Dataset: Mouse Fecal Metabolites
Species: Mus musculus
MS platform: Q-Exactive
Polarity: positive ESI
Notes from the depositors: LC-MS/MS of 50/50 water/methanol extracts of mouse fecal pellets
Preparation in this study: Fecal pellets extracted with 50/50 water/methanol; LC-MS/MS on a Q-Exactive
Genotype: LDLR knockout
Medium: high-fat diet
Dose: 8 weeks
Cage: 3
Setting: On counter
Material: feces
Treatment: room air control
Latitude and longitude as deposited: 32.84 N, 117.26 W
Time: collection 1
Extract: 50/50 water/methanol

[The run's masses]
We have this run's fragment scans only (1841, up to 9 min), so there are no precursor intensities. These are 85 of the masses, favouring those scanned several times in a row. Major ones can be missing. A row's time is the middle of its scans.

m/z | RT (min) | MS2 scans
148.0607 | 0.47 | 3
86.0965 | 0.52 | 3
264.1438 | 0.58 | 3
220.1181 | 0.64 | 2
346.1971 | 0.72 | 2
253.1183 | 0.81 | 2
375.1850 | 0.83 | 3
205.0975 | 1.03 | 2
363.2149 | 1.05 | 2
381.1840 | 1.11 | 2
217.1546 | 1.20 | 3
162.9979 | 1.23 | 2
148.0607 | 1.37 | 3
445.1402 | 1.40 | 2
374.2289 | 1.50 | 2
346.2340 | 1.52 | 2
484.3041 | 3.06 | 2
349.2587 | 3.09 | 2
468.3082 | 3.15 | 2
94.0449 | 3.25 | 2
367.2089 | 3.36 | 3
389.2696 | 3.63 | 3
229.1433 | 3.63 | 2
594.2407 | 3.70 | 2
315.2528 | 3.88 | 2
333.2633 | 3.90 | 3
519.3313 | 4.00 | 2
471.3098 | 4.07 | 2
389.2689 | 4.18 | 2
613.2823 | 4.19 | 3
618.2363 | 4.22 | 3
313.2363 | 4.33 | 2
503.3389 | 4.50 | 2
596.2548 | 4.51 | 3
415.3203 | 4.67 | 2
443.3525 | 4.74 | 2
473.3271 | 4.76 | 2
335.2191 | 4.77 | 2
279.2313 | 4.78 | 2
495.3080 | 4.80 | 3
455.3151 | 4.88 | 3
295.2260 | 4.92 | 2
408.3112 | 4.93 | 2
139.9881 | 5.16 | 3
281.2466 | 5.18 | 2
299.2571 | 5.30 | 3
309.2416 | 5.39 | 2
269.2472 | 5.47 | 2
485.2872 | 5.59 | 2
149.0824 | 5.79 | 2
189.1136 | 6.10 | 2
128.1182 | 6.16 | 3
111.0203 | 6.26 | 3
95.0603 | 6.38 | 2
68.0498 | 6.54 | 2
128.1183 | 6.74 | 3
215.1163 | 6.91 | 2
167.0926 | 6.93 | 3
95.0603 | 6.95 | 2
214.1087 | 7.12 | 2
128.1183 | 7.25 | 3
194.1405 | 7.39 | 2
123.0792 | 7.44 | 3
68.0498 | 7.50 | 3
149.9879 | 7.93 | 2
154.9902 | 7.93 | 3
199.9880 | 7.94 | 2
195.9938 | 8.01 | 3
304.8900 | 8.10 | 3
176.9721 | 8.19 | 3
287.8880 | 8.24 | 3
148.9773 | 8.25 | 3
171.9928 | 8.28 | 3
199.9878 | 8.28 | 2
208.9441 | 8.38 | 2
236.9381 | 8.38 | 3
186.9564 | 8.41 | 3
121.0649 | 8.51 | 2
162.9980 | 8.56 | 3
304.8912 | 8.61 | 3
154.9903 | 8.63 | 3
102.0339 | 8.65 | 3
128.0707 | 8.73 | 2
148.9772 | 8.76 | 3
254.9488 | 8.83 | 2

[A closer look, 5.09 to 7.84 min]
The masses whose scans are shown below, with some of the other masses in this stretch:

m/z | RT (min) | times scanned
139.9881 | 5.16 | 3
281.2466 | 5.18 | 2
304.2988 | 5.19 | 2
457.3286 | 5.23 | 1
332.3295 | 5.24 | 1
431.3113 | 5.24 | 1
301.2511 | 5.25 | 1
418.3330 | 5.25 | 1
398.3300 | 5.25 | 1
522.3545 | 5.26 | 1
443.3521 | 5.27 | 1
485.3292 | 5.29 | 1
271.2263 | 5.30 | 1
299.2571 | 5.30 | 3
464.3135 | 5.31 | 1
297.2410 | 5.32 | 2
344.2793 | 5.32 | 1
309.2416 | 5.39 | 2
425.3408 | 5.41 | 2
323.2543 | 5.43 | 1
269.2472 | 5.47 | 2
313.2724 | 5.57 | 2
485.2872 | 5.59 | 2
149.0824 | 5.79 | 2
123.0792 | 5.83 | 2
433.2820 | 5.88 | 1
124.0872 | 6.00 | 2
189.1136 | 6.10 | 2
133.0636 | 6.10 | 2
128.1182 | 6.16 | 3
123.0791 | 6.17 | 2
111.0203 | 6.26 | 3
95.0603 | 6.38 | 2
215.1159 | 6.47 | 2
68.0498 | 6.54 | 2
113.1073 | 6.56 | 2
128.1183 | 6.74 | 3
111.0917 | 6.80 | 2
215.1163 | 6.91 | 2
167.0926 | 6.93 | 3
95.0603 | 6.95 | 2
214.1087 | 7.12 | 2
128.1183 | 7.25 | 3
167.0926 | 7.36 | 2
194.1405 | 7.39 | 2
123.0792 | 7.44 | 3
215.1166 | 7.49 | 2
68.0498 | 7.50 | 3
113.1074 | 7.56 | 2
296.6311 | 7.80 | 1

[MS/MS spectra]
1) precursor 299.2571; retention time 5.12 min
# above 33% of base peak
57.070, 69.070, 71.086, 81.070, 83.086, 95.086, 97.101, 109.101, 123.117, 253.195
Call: Ion formula C18H35O3+; adduct and structure open. (p = 1.00).
Peak formulas, by exact mass: 57.070 = C4H9+; 69.070 = C5H9+; 71.086 = C5H11+; 81.070 = C6H9+; 83.086 = C6H11+; 95.086 = C7H11+; 97.101 = C7H13+; 109.101 = C8H13+ (C10H22O3 lost); 123.117 = C9H15+ (C9H20O3 lost)

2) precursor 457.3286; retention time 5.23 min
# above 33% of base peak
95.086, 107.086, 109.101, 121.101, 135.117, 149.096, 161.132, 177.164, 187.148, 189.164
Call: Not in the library, but it fragments like Betulonic acid (C=C(C)C1CCC2(C(=O)O)CCC3(C)C(CCC4C5(C)CCC(=O)C(C)(C)C5CCC43C)C12) offset by +1.9793 = +O -CH2. That gives C29H44O4 ([M+H]+). The scaffold is a hypothesis.
Peak formulas, by exact mass: 95.086 = C7H11+; 107.086 = C8H11+; 109.101 = C8H13+; 121.101 = C9H13+; 135.117 = C10H15+; 149.096 = C10H13O+; 161.132 = C12H17+; 177.164 = C13H21+; 187.148 = C14H19+; 189.164 = C14H21+

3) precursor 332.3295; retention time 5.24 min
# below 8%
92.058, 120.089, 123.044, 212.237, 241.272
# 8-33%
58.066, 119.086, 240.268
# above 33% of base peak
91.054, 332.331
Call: Benzyl-dimethyl-tetradecylammonium, CCCCCCCCCCCCCC[N+](C)(C)Cc1ccccc1 or a close isomer (C23H42N, [M]+). (p = 0.93).
Peak formulas, by exact mass: 58.066 = C3H8N+; 91.054 = C7H7+; 119.086 = C9H11+; 212.237 = C14H30N+ (C9H12 lost); 240.268 = C16H34N+ (C7H8 lost); 332.331 = C23H42N+ (precursor)

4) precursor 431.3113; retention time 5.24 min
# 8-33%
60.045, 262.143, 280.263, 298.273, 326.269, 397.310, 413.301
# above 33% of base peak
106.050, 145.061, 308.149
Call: Ion C22H43N2O6+, likely [M+H]+ of C22H42N2O6; structure open. (p = 1.00). Class: Carboxylic acids and derivatives.
Chance of each structure for C22H42N2O6 [M+H]+: N-3-hydroxy-13-methyl-hexadecanoyl glycyl-serine, CC(C)CCCCCCCCCCCC(O)CC(=O)NCC(=O)NC(CO)C(=O)O: 0.23; CCCCCCCCCCCCCCC(O)CC(=O)NCC(=O)NC(CO)C(=O)O (in silico): 0.06; CCCC(C)CCCCCCCCCC(O)CC(=O)NCC(=O)NC(CO)C(=O)O: 0.03; none of these: 0.68
Peak formulas, by exact mass: 60.045 = C2H6NO+; 106.050 = C3H8NO3+; 145.061 = C5H9N2O3+; 280.263 = C18H34NO+ (C4H9NO5 lost); 298.273 = C18H36NO2+ (C4H7NO4 lost); 326.269 = C19H36NO3+ (C3H7NO3 lost); 413.301 = C22H41N2O5+ (H2O lost)

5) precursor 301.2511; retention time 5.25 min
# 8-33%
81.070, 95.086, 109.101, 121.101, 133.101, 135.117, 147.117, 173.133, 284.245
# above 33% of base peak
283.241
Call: Ion formula C21H33O+; adduct and structure open. (p = 1.00). Class: Steroids and steroid derivatives.
Peak formulas, by exact mass: 81.070 = C6H9+; 95.086 = C7H11+; 109.101 = C8H13+ (C13H20O lost); 121.101 = C9H13+ (C12H20O lost); 133.101 = C10H13+ (C11H20O lost); 135.117 = C10H15+ (C11H18O lost); 147.117 = C11H15+ (C10H18O lost); 173.133 = C13H17+ (C8H16O lost); 283.241 = C21H31+ (H2O lost)

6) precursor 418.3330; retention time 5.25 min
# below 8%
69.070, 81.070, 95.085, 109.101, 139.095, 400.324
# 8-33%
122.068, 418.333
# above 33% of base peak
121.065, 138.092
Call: Ion C26H44NO3+, likely [M+H]+ of C26H43NO3; structure open. (p = 0.94). Class: Phenols.
Peak formulas, by exact mass: 81.070 = C6H9+; 95.085 = C7H11+; 121.065 = C8H9O+; 138.092 = C8H12NO+; 400.324 = C26H42NO2+ (H2O lost); 418.333 = C26H44NO3+ (precursor)

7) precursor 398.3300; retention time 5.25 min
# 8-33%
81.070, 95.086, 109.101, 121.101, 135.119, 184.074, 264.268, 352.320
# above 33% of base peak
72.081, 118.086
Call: Ion formula C23H44NO4+; adduct and structure open. (p = 1.00). Class: Carboxylic acids and derivatives.
Peak formulas, by exact mass: 72.081 = C4H10N+; 81.070 = C6H9+; 95.086 = C7H11+; 109.101 = C8H13+; 118.086 = C5H12NO2+; 121.101 = C9H13+; 264.268 = C18H34N+ (C5H10O4 lost); 352.320 = C22H42NO2+ (CH2O2 lost)

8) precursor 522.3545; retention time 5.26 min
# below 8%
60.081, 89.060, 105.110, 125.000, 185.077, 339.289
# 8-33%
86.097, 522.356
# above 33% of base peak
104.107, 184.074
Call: [M+H]+ of LPC 18:1, C26H52NO7P (rule-based lipid annotation).
Peak formulas, by exact mass: 60.081 = C3H10N+; 86.097 = C5H12N+; 104.107 = C5H14NO+; 125.000 = C2H6O4P+; 184.074 = C5H15NO4P+; 339.289 = C21H39O3+ (C5H14NO4P lost); 522.356 = C26H53NO7P+ (precursor)

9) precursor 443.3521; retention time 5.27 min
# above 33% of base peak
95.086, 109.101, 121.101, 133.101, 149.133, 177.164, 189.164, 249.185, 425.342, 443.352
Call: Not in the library, but it fragments like Soyaspongenol C (CC1(C)C=CC2(C)CCC3(C)C(=CCC4C5(C)CCC(O)C(C)(CO)C5CCC43C)C2C1) offset by +1.9793 = +O -CH2. Likely C29H46O3, observed as [M+H]+. The formula is firmer than the structure.
Peak formulas, by exact mass: 95.086 = C7H11+; 109.101 = C8H13+; 121.101 = C9H13+; 133.101 = C10H13+; 149.133 = C11H17+; 177.164 = C13H21+; 189.164 = C14H21+; 249.185 = C16H25O2+ (C13H22O lost); 425.342 = C29H45O2+ (H2O lost); 443.352 = C29H47O3+ (precursor)

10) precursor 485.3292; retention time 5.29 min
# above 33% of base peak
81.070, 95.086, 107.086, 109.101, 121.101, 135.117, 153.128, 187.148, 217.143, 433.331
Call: Ion formula C30H45O5+; adduct and structure open. (p = 0.98).
Peak formulas, by exact mass: 81.070 = C6H9+; 95.086 = C7H11+; 107.086 = C8H11+; 109.101 = C8H13+; 121.101 = C9H13+; 135.117 = C10H15+; 153.128 = C10H17O+; 187.148 = C14H19+; 217.143 = C11H21O4+

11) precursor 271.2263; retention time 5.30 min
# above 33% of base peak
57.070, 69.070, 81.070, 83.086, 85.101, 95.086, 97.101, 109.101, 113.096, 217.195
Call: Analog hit: 9,10-Dihydroxystearic acid | CCCCCCCCC(O)C(O)CCCCCCCC(=O)O | [M+H-H2O]+ | delta -28.0313 | -C2H4. That gives C16H31O3+. The formula is firmer than the structure.
Peak formulas, by exact mass: 57.070 = C4H9+; 69.070 = C5H9+; 81.070 = C6H9+ (C10H22O3 lost); 83.086 = C6H11+ (C10H20O3 lost); 85.101 = C6H13+ (C10H18O3 lost); 95.086 = C7H11+ (C9H20O3 lost); 97.101 = C7H13+ (C9H18O3 lost); 109.101 = C8H13+ (C8H18O3 lost); 113.096 = C7H13O+ (C9H18O2 lost); 217.195 = C16H25+ (3 H2O lost)

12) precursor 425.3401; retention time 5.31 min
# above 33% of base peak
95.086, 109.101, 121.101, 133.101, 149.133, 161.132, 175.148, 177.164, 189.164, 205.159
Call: Ion formula C29H45O2+; adduct and structure open. (p = 1.00).
Peak formulas, by exact mass: 95.086 = C7H11+; 109.101 = C8H13+; 121.101 = C9H13+; 133.101 = C10H13+; 149.133 = C11H17+; 161.132 = C12H17+; 175.148 = C13H19+; 177.164 = C13H21+; 189.164 = C14H21+; 205.159 = C14H21O+

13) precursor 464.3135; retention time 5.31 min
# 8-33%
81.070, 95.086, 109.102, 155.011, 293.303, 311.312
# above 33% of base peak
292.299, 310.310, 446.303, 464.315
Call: Ion C23H47NO6P+, likely [M+H]+ of C23H46NO6P; structure open. (p = 0.95). Class: Glycerophospholipids.
Chance of each structure for C23H46NO6P [M+H]+: CCCCCC=CCC=CCCCCCCCCNCCOP(=O)(O)OCC(O)CO (in silico): 0.13; none of these: 0.87
Peak formulas, by exact mass: 81.070 = C6H9+; 95.086 = C7H11+; 109.102 = C8H13+; 155.011 = C3H8O5P+; 292.299 = C20H38N+ (C3H9O6P lost); 310.310 = C20H40NO+ (C3H7O5P lost); 446.303 = C23H45NO5P+ (H2O lost); 464.315 = C23H47NO6P+ (precursor)

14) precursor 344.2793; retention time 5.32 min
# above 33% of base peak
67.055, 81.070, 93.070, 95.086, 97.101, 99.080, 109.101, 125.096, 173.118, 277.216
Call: Ion C19H38NO4+, likely [M+NH4]+ of C19H34O4; structure open. (p = 0.98). Class: Fatty Acyls.
Peak formulas, by exact mass: 67.055 = C5H7+; 81.070 = C6H9+; 93.070 = C7H9+; 95.086 = C7H11+; 97.101 = C7H13+; 99.080 = C6H11O+; 109.101 = C8H13+; 125.096 = C8H13O+; 173.118 = C9H17O3+ (C10H21NO lost); 277.216 = C18H29O2+

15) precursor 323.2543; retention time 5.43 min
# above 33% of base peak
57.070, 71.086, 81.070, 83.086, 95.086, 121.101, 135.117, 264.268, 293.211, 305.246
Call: Best ion formula, uncertain: C18H36NaO3+. (p = 0.87).
Chance of each structure for C18H36O3 [M+Na]+: 10(S)-Hydroxyoctadecanoic acid, CCCCCCCCC(O)CCCCCCCCC(=O)O: 0.06; 18-hydroxyoctadecanoic acid, O=C(O)CCCCCCCCCCCCCCCCCO: 0.05; 8-hydroxyoctadecanoic acid, CCCCCCCCCCC(O)CCCCCCC(=O)O: 0.04; 9-hydroxy-octadecanoate, CCCCCCCCCC(O)CCCCCCCC(=O)O: 0.04; none of these: 0.81
Peak formulas, by exact mass: 57.070 = C4H9+; 71.086 = C5H11+; 81.070 = C6H9+; 83.086 = C6H11+; 95.086 = C7H11+; 121.101 = C9H13+; 135.117 = C10H15+; 293.211 = C16H30NaO3+ (C2H6 lost); 305.246 = C18H34NaO2+ (H2O lost)

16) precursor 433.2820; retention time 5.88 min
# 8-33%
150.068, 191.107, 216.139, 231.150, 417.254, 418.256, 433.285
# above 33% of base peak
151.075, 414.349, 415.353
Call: Ion formula C28H37N2O2+; adduct and structure open. A better scan would help confirm this.

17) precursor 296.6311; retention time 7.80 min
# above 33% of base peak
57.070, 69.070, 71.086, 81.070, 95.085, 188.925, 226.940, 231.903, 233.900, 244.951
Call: By mass alone: 95.085 C7H11+, 81.070 C6H9+, 71.086 C5H11+, 69.070 C5H9+, 57.070 C4H9+.

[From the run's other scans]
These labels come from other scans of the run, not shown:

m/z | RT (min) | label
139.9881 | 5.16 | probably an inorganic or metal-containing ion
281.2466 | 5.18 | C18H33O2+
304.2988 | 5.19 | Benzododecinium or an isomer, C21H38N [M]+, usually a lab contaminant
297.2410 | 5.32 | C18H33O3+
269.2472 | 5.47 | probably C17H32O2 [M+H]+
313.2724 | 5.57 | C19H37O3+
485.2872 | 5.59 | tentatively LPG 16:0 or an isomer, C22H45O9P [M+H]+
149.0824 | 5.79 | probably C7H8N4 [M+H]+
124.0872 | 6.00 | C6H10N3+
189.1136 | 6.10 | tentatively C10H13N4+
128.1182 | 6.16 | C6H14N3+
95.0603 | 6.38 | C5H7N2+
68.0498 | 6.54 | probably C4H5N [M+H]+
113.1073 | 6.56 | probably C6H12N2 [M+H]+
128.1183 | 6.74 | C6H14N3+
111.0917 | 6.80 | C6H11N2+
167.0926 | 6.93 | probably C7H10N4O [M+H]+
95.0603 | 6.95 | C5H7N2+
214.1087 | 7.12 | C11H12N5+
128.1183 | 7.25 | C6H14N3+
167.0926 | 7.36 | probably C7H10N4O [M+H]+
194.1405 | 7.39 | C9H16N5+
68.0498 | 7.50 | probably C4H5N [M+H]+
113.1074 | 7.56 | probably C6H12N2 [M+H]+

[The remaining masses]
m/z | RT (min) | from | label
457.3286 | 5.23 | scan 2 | probably C29H44O4 [M+H]+
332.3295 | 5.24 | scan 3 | Benzyl-dimethyl-tetradecylammonium or an isomer, C23H42N [M]+, usually a lab contaminant
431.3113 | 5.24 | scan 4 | probably C22H42N2O6 [M+H]+
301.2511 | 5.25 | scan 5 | C21H33O+
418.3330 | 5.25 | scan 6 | probably C26H43NO3 [M+H]+
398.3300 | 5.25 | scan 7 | C23H44NO4+
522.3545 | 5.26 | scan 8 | LPC 18:1, C26H52NO7P [M+H]+
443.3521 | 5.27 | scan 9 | probably C29H46O3 [M+H]+
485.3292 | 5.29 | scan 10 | C30H45O5+
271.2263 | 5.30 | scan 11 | C16H31O3+
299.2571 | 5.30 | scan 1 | C18H35O3+
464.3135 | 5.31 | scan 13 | probably C23H46NO6P [M+H]+
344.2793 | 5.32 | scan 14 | probably C19H34O4 [M+NH4]+
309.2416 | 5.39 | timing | probably [M+H-H2O]+ of the molecule that gives 344.2793 (C19H34O4)
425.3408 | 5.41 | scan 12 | C29H45O2+
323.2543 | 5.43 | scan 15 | tentatively C18H36NaO3+
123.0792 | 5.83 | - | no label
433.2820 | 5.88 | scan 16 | probably C28H37N2O2+
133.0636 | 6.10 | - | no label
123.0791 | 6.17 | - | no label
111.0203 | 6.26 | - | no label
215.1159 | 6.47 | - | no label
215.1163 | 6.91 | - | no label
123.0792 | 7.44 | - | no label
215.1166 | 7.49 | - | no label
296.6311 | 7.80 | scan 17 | no label

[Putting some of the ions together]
- At 5.32 min, 2 masses probably come from one molecule, C19H34O4: 344.2793 [M+NH4]+ and 309.2416 [M+H-H2O]+.